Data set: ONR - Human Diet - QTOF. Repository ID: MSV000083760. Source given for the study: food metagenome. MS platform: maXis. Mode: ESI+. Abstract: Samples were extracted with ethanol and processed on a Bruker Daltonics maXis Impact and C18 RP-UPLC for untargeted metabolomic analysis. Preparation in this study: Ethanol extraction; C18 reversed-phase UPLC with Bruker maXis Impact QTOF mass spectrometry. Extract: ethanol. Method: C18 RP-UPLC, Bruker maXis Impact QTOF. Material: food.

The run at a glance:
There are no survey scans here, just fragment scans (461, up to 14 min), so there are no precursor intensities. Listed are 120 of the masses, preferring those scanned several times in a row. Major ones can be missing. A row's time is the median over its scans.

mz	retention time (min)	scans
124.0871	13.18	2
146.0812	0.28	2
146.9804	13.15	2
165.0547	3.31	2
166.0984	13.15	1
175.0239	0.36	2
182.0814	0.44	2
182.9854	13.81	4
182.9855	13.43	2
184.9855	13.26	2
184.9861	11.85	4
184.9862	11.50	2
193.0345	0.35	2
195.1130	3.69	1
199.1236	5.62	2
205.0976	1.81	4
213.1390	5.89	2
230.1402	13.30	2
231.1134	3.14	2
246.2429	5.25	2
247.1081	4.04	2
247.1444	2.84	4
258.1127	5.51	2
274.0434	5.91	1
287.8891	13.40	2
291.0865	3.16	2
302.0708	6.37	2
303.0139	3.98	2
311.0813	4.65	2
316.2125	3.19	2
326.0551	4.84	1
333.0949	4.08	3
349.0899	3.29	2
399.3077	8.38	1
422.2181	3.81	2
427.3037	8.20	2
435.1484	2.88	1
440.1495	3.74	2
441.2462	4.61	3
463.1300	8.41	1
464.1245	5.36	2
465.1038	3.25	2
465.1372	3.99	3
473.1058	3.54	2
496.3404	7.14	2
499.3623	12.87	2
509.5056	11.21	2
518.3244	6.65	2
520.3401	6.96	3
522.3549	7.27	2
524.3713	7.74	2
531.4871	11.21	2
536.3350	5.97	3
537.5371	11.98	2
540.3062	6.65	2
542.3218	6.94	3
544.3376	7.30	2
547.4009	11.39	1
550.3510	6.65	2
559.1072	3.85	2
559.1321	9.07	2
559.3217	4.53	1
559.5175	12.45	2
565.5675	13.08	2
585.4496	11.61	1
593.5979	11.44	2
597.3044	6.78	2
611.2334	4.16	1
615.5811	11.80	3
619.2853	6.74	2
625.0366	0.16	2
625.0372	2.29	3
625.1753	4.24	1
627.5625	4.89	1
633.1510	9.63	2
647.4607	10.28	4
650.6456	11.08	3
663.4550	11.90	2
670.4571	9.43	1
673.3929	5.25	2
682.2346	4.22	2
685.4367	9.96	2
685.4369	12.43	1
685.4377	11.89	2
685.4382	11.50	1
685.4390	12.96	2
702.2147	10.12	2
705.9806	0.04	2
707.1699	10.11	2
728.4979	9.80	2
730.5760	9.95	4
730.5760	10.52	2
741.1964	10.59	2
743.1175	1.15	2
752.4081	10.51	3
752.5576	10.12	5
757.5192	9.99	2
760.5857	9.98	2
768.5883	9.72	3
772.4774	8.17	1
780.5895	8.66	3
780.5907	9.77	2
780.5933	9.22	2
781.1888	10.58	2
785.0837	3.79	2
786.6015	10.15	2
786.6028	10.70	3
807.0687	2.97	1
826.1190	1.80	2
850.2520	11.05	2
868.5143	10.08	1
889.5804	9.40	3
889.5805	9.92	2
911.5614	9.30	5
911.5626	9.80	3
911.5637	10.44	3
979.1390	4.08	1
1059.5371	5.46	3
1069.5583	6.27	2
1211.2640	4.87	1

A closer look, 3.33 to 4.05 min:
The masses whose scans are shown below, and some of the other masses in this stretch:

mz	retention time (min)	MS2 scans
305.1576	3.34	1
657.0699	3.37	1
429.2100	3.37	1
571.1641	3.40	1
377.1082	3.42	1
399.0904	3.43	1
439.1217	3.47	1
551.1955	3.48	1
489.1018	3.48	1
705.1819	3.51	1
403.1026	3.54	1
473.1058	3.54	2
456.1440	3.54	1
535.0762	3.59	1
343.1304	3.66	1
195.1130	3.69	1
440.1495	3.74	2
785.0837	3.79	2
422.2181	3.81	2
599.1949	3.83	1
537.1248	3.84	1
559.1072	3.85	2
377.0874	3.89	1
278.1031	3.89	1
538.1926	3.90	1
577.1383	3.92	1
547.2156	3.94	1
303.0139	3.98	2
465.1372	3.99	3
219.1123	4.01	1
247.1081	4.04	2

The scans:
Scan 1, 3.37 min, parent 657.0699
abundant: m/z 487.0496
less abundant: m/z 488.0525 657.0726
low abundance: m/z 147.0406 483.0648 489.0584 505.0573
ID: C27H22NaO18+; most likely C27H22O18 as [M+Na]+. No structure assigned. Confidence 0.98.
Peak formulas, by exact mass: 657.0726: C27H22NaO18+ precursor | 505.0573: C20H18NaO14+
Candidates for C27H22O18 [M+Na]+, with the chance of each: Corilagin, O=C(OC1OC2COC(=O)c3cc(O)c(O)c(O)c3-c3c(cc(O)c(O)c3O)C(=O)OC(C2O)C1O)c1cc(O)c(O)c(O)c1 0.11 | O=C(OC(C(=O)CO)C1OC(=O)c2cc(O)c(O)c(O)c2-c2c(cc(O)c(O)c2O)C(=O)OCC1O)c1cc(O)c(O)c(O)c1 0.08 | sanguiin h4, O=C(OC1OC(CO)C(O)C2OC(=O)c3cc(O)c(O)c(O)c3-c3c(cc(O)c(O)c3O)C(=O)OC12)c1cc(O)c(O)c(O)c1 0.06 | Strictinin, O=C(OC1OC2COC(=O)c3cc(O)c(O)c(O)c3-c3c(cc(O)c(O)c3O)C(=O)OC2C(O)C1O)c1cc(O)c(O)c(O)c1 0.04 | Phyllanemblinin B, O=C(OC1OC(CO)C2OC(=O)c3cc(O)c(O)c(O)c3-c3c(cc(O)c(O)c3O)C(=O)OC1C2O)c1cc(O)c(O)c(O)c1 0.04 | other 0.67

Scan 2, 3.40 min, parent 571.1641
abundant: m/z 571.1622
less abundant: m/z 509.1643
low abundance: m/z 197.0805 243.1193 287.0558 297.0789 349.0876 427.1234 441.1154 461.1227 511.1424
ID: Tentative composition C23H32NaO15+. Confidence 0.86.
Peak formulas, by exact mass: 571.1622: C23H32NaO15+ precursor | 511.1424: C21H28NaO13+ loss of C2H4O2 | 509.1643: C22H30NaO12+ loss of CH2O3 | 297.0789: C8H18NaO10+ | 287.0558: C15H11O6+ | 197.0805: C10H13O4+

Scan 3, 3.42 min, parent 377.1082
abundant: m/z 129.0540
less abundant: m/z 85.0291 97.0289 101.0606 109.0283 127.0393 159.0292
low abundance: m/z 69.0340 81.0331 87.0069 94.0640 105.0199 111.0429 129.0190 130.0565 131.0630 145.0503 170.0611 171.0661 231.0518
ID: Tentatively Furaneol 4-(6-malonylglucoside), CC1=C(OC2OC(COC(=O)CC(=O)O)C(O)C(O)C2O)C(=O)C(C)O1 or a related isomer (C15H20O11, [M+H]+). Confidence 0.54.
Peak formulas, by exact mass: 159.0292: C6H7O5+ | 129.0540: C6H9O3+ | 129.0190: C5H5O4+ | 127.0393: C6H7O3+ | 109.0283: C6H5O2+ | 101.0606: C5H9O2+ | 97.0289: C5H5O2+ | 87.0069: C3H3O3+ | 85.0291: C4H5O2+ | 81.0331: C5H5O+

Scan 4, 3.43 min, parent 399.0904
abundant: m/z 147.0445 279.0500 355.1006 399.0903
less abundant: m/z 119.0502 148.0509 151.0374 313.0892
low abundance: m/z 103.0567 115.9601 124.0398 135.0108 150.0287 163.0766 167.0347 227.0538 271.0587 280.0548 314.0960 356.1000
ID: Comes out with scan 3, and together they fit one molecule, C15H20O11, as [M+H]+ there and [M+Na]+ here. That would make the ion C15H20NaO11+.
Peak formulas, by exact mass: 399.0903: C15H20NaO11+ precursor | 355.1006: C14H20NaO9+ loss of CO2 | 313.0892: C12H18NaO8+ loss of C3H2O3 | 279.0500: C13H11O7+ | 227.0538: C8H12NaO6+ | 151.0374: C6H8NaO3+ | 147.0445: C9H7O2+ | 119.0502: C8H7O+
Candidates for C15H20O11 [M+Na]+, with the chance of each: Furaneol 4-(6-malonylglucoside), CC1=C(OC2OC(COC(=O)CC(=O)O)C(O)C(O)C2O)C(=O)C(C)O1 0.49 | other 0.51

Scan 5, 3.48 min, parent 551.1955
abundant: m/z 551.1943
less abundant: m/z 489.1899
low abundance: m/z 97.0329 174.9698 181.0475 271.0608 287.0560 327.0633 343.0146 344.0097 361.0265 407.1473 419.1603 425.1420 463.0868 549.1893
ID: Ion formula C21H36NaO15+; adduct and structure open. This scan alone may not settle the call.

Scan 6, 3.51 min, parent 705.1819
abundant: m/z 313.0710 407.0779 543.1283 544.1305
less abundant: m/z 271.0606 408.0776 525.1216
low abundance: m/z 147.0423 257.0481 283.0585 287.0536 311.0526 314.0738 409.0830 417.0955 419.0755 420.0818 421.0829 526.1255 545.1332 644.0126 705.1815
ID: Ion formula C36H33O15+; adduct and structure open. Confidence 0.94.
Peak formulas, by exact mass: 705.1815: C36H33O15+ precursor | 543.1283: C30H23O10+ | 419.0755: C23H15O8+ | 407.0779: C22H15O8+ | 313.0710: C17H13O6+ | 271.0606: C15H11O5+

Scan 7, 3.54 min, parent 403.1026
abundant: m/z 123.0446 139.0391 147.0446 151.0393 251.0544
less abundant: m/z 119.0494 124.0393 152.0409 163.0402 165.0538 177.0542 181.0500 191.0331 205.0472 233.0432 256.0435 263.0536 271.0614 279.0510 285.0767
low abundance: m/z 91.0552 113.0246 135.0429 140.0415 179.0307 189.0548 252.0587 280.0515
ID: C20H19O9+; most likely C20H18O9 as [M+H]+. No structure assigned. Confidence 0.94.
Peak formulas, by exact mass: 285.0767: C16H13O5+ | 279.0510: C13H11O7+ | 271.0614: C15H11O5+ | 251.0544: C12H11O6+ | 189.0548: C11H9O3+ | 181.0500: C9H9O4+ | 177.0542: C10H9O3+ | 165.0538: C9H9O3+ | 151.0393: C8H7O3+ | 147.0446: C9H7O2+ | 139.0391: C7H7O3+ | 123.0446: C7H7O2+ | 119.0494: C8H7O+ | 91.0552: C7H7+
Candidates for C20H18O9 [M+H]+, with the chance of each: O=C1COC(Cc2c(O)cc(O)c3c2OC(c2ccc(O)c(O)c2)C(O)C3)=C1O 0.14 | O=C1COC(Cc2c(O)cc3c(c2O)CC(O)C(c2ccc(O)c(O)c2)O3)=C1O 0.10 | other 0.76

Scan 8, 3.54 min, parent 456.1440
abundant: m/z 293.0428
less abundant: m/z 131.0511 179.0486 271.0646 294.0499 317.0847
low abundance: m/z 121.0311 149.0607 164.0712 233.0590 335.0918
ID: Ion formula C19H26N3O8S+; adduct and structure open. This scan alone may not settle the call.

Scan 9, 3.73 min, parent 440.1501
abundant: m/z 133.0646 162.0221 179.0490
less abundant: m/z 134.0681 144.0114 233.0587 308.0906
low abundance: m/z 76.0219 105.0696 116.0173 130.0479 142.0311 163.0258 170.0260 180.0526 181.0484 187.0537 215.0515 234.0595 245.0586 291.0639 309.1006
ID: C19H26N3O7S+; most likely C19H25N3O7S as [M+H]+. No structure assigned. Confidence 0.99. Class: Carboxylic acids and derivatives.
Peak formulas, by exact mass: 308.0906: C10H18N3O6S+ | 245.0586: C9H13N2O4S+ | 233.0587: C8H13N2O4S+ | 162.0221: C5H8NO3S+ | 144.0114: C5H6NO2S+ | 133.0646: C9H9O+ | 116.0173: C4H6NOS+ | 105.0696: C8H9+ | 76.0219: C2H6NS+
Candidates for C19H25N3O7S [M+H]+, with the chance of each: O=C(O)CNC(=O)C(CS)NC(=O)CCC(NCC=Cc1ccc(O)cc1)C(=O)O (in silico) 0.18 | NC(CCC(=O)NC(CSC(CC=O)c1ccccc1)C(=O)NCC(=O)O)C(=O)O 0.13 | NC(CCC(=O)NC(CSCC=Cc1ccc(O)cc1)C(=O)NCC(=O)O)C(=O)O 0.09 | other 0.60

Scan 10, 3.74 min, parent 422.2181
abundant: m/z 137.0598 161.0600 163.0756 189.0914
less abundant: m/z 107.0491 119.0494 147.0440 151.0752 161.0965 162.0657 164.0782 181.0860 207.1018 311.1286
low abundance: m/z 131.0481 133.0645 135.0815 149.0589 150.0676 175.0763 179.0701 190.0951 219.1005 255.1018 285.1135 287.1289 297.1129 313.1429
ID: C22H32NO7+; most likely C22H28O7 as [M+NH4]+. No structure assigned. Confidence 0.98.
Peak formulas, by exact mass: 313.1429: C19H21O4+ | 311.1286: C19H19O4+ | 287.1289: C17H19O4+ | 207.1018: C12H15O3+ | 189.0914: C12H13O2+ | 181.0860: C10H13O3+ | 179.0701: C10H11O3+ | 175.0763: C11H11O2+ | 163.0756: C10H11O2+ | 161.0965: C11H13O+ | 161.0600: C10H9O2+ | 151.0752: C9H11O2+ | 149.0589: C9H9O2+ | 147.0440: C9H7O2+ | 137.0598: C8H9O2+ | 135.0815: C9H11O+ | 133.0645: C9H9O+ | 119.0494: C8H7O+ | 107.0491: C7H7O+

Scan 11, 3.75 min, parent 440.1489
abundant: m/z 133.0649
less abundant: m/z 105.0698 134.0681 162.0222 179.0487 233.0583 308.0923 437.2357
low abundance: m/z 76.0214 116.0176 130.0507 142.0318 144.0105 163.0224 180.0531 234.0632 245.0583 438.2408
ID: C19H26N3O7S+; most likely C19H25N3O7S as [M+H]+. No structure assigned. Confidence 0.99.
Peak formulas, by exact mass: 245.0583: C9H13N2O4S+ | 162.0222: C5H8NO3S+ | 142.0318: C6H8NOS+ | 133.0649: C9H9O+ | 130.0507: C5H8NO3+ | 116.0176: C4H6NOS+ | 105.0698: C8H9+ | 76.0214: C2H6NS+
Candidates for C19H25N3O7S [M+H]+, with the chance of each: O=C(O)CNC(=O)C(CS)NC(=O)CCC(NCC=Cc1ccc(O)cc1)C(=O)O (in silico) 0.18 | NC(CCC(=O)NC(CSC(CC=O)c1ccccc1)C(=O)NCC(=O)O)C(=O)O 0.13 | NC(CCC(=O)NC(CSCC=Cc1ccc(O)cc1)C(=O)NCC(=O)O)C(=O)O 0.09 | other 0.60

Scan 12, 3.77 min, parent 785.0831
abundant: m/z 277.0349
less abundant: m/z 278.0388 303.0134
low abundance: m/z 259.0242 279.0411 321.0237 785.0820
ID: C34H25O22+; most likely C34H24O22 as [M+H]+. No structure assigned. Confidence 0.98. Class: Tannins.
Peak formulas, by exact mass: 785.0820: C34H25O22+ precursor | 277.0349: C13H9O7+

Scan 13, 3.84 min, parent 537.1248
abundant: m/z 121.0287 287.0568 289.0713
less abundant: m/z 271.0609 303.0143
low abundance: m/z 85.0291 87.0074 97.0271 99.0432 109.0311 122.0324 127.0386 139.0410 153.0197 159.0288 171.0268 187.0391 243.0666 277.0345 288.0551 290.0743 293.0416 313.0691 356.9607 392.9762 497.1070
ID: C24H25O14+; most likely C24H24O14 as [M+H]+. No structure assigned. Confidence 0.95.
Peak formulas, by exact mass: 289.0713: C15H13O6+ | 277.0345: C13H9O7+ | 271.0609: C15H11O5+ | 127.0386: C6H7O3+ | 121.0287: C7H5O2+
Candidates for C24H24O14 [M+H]+, with the chance of each: O=C(O)CC(=O)OCC1OC(OC2=C(c3ccc(O)c(O)c3)OC3C=C(O)C=C(O)C3=C2)C(O)C(O)C1O 0.11 | O=C(O)CC(=O)OCC1OC(Oc2cc(O)cc(O)c2C(=O)CC(=O)c2ccc(O)cc2)C(O)C(O)C1O (in silico) 0.05 | other 0.84

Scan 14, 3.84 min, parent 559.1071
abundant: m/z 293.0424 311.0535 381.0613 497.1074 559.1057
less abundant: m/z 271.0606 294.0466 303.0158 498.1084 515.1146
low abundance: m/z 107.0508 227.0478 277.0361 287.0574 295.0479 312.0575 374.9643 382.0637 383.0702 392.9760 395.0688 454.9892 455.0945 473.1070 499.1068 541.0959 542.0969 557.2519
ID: Elutes with scan 13, and together they fit one molecule, C24H24O14, as [M+H]+ there and [M+Na]+ here. The ion is then C24H24NaO14+.
Peak formulas, by exact mass: 559.1057: C24H24NaO14+ precursor | 541.0959: C24H22NaO13+ loss of H2O | 515.1146: C23H24NaO12+ loss of CO2 | 497.1074: C23H22NaO11+ loss of CH2O3 | 473.1070: C21H22NaO11+ loss of C3H2O3 | 455.0945: C21H20NaO10+ | 381.0613: C20H13O8+ | 311.0535: C15H12NaO6+ | 293.0424: C15H10NaO5+ | 271.0606: C15H11O5+
Candidates for C24H24O14 [M+Na]+, with the chance of each: O=C(O)CC(=O)OCC1OC(OC2=C(c3ccc(O)c(O)c3)OC3=CC(O)C=C(O)C3=C2)C(O)C(O)C1O (in silico) 0.13 | other 0.87

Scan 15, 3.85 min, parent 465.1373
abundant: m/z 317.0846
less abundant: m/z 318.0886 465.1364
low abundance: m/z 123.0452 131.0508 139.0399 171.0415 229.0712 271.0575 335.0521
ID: C20H26NaO11+; most likely C20H26O11 as [M+Na]+. No structure assigned. Confidence 0.96. Class: Cinnamic acids and derivatives.
Peak formulas, by exact mass: 465.1364: C20H26NaO11+ precursor | 317.0846: C11H18NaO9+ | 171.0415: C9H8NaO2+ | 123.0452: C7H7O2+
Candidates for C20H26O11 [M+Na]+, with the chance of each: O=C(C=Cc1ccccc1)OC1OC(COC2OCC(O)C(O)C2O)C(O)C(O)C1O 0.07 | O=C(C=Cc1ccccc1)OC1OC(COC2OCC(O)(CO)C2O)C(O)C(O)C1O (in silico) 0.04 | other 0.89

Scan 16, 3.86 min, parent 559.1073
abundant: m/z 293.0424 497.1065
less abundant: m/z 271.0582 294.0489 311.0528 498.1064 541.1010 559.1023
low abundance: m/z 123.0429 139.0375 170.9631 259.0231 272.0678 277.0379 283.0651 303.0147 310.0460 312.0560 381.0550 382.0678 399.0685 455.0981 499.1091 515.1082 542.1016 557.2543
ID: Comes out with scan 13, and the two masses fit one molecule, C24H24O14, as [M+H]+ there and [M+Na]+ here. That would make the ion C24H24NaO14+.
Peak formulas, by exact mass: 559.1023: C24H24NaO14+ precursor | 497.1065: C23H22NaO11+ loss of CH2O3 | 455.0981: C23H19O10+ | 311.0528: C15H12NaO6+ | 293.0424: C15H10NaO5+ | 271.0582: C13H12NaO5+
Candidates for C24H24O14 [M+Na]+, with the chance of each: O=C(O)CC(=O)OCC1OC(OC2=C(c3ccc(O)c(O)c3)OC3=CC(O)C=C(O)C3=C2)C(O)C(O)C1O (in silico) 0.13 | other 0.87

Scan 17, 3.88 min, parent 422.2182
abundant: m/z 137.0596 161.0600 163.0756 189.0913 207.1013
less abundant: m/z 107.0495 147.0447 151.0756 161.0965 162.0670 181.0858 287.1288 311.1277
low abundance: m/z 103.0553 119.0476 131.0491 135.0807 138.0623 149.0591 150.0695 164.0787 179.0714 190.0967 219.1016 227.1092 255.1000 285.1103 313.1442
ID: C22H32NO7+; most likely C22H28O7 as [M+NH4]+. No structure assigned. Confidence 0.98.
Peak formulas, by exact mass: 313.1442: C19H21O4+ | 311.1277: C19H19O4+ | 287.1288: C17H19O4+ | 219.1016: C13H15O3+ | 207.1013: C12H15O3+ | 189.0913: C12H13O2+ | 181.0858: C10H13O3+ | 179.0714: C10H11O3+ | 163.0756: C10H11O2+ | 162.0670: C10H10O2+• | 161.0965: C11H13O+ | 161.0600: C10H9O2+ | 151.0756: C9H11O2+ | 149.0591: C9H9O2+ | 147.0447: C9H7O2+ | 137.0596: C8H9O2+ | 135.0807: C9H11O+ | 131.0491: C9H7O+ | 107.0495: C7H7O+ | 103.0553: C8H7+

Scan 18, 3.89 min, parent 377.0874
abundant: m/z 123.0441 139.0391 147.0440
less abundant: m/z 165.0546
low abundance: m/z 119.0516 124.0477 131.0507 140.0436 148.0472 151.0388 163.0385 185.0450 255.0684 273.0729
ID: C18H17O9+; most likely C18H16O9 as [M+H]+. No structure assigned. Confidence 0.99.
Peak formulas, by exact mass: 185.0450: C8H9O5+ | 165.0546: C9H9O3+ | 151.0388: C8H7O3+ | 147.0440: C9H7O2+ | 139.0391: C7H7O3+ | 123.0441: C7H7O2+
Candidates for C18H16O9 [M+H]+, with the chance of each: O=C(O)CC(=O)OC1Cc2c(O)cc(O)cc2OC1c1ccc(O)c(O)c1 (in silico) 0.18 | other 0.82

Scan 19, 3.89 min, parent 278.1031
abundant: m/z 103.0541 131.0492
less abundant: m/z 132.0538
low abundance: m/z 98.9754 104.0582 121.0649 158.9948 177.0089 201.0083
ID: Ion formula C14H16NO5+; adduct and structure open. Confidence 0.99.
Peak formulas, by exact mass: 131.0492: C9H7O+ | 121.0649: C8H9O+ | 103.0541: C8H7+

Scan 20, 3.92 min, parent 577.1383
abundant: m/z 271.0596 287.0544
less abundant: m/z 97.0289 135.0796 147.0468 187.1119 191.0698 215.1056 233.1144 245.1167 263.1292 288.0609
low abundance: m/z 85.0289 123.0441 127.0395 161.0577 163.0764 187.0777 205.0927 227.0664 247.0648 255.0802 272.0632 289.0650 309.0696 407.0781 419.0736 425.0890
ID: Small ions: 127.0395 C6H7O3+, 123.0441 C7H7O2+, 97.0289 C5H5O2+, 85.0289 C4H5O2+.

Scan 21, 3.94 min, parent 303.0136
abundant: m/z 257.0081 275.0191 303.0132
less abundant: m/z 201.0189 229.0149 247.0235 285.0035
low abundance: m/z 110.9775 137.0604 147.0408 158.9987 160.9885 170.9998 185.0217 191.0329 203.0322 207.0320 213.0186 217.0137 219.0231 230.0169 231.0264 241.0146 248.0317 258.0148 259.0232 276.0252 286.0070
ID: [M+H]+ of Ellagic acid (C14H6O8); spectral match. c1(O)cc2c(=O)oc3c(O)c(O)cc4c(=O)oc(c1O)c2c34.
Peak formulas, by exact mass: 303.0132: C14H7O8+ precursor | 275.0191: C13H7O7+ loss of CO | 259.0232: C13H7O6+ loss of CO2 | 247.0235: C12H7O6+ loss of C2O2

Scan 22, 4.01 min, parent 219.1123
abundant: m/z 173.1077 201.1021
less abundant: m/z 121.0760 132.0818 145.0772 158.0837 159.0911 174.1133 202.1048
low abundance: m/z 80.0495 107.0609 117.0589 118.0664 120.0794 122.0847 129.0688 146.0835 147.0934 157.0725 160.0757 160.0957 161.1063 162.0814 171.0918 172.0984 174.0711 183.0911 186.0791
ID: C12H15N2O2+; most likely C12H14N2O2 as [M+H]+. No structure assigned. Confidence 0.99.
Peak formulas, by exact mass: 201.1021: C12H13N2O+ loss of H2O | 183.0911: C12H11N2+ loss of 2 H2O | 173.1077: C11H13N2+ loss of CH2O2 | 171.0918: C11H11N2+ loss of CH4O2 | 160.0757: C10H10NO+ loss of C2H5NO | 159.0911: C10H11N2+ loss of C2H4O2 | 158.0837: C10H10N2+• | 145.0772: C9H9N2+ loss of C3H6O2 | 132.0818: C9H10N+ loss of C3H5NO2 | 121.0760: C7H9N2+ loss of C5H6O2 | 107.0609: C6H7N2+
Candidates for C12H14N2O2 [M+H]+, with the chance of each: [5-[(3,6-dimethylpyrazin-2-yl)methyl]furan-2-yl]methanol, Cc1cnc(C)c(Cc2ccc(CO)o2)n1 0.06 | [5-[(3,5-dimethylpyrazin-2-yl)methyl]furan-2-yl]methanol, Cc1cnc(Cc2ccc(CO)o2)c(C)n1 0.05 | other 0.89

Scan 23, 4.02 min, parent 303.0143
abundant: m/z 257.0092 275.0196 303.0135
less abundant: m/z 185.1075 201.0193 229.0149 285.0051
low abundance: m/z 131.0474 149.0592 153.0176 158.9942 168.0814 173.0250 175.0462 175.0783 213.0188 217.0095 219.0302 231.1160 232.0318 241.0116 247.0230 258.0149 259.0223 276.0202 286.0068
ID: Formula candidates: C6H13N2O8P2+, score 0.09. Mass differences fit CO to 275.0196, CH2O2 to 257.0092, C2H2O3 to 229.0149.

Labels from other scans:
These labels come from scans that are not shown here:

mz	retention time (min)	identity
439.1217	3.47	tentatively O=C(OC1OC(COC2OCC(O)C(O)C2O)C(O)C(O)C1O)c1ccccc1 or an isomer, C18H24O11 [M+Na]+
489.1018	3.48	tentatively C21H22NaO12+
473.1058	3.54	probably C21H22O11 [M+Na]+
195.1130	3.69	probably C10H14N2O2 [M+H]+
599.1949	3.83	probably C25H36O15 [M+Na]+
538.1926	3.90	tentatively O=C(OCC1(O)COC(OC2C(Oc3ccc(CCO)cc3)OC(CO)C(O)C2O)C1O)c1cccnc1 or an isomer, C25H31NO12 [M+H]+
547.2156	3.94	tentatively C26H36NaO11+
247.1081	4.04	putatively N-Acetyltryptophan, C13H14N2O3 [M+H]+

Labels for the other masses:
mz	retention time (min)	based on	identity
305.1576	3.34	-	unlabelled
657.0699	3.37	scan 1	probably C27H22O18 [M+Na]+
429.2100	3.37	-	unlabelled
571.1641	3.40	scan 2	tentatively C23H32NaO15+
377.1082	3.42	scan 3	tentatively Furaneol 4-(6-malonylglucoside) or an isomer, C15H20O11 [M+H]+
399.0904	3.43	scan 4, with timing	probably [M+Na]+ of the molecule that gives 377.1082 (tentatively Furaneol 4-(6-malonylglucoside) or an isomer)
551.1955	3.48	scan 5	probably C21H36NaO15+
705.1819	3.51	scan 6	C36H33O15+
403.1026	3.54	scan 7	probably C20H18O9 [M+H]+
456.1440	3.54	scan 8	probably C19H26N3O8S+
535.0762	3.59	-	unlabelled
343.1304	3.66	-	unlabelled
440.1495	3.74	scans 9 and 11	probably C19H25N3O7S [M+H]+
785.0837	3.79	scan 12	probably C34H24O22 [M+H]+
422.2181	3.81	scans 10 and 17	probably C22H28O7 [M+NH4]+
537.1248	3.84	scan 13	probably C24H24O14 [M+H]+
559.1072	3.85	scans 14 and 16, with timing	probably [M+Na]+ of the molecule that gives 537.1248 (C24H24O14)
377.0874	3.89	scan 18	probably C18H16O9 [M+H]+
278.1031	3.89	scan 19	C14H16NO5+
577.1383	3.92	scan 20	unlabelled
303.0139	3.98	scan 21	putatively Ellagic acid, C14H6O8 [M+H]+
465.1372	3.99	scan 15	probably C20H26O11 [M+Na]+
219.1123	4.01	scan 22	probably C12H14N2O2 [M+H]+

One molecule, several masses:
- At 3.42 min, 2 masses probably come from one molecule, tentatively Furaneol 4-(6-malonylglucoside) or an isomer (C15H20O11): 377.1082 [M+H]+ and 399.0904 [M+Na]+.
- At 3.84 min, 2 masses probably come from one molecule, C24H24O14: 537.1248 [M+H]+ and 559.1072 [M+Na]+.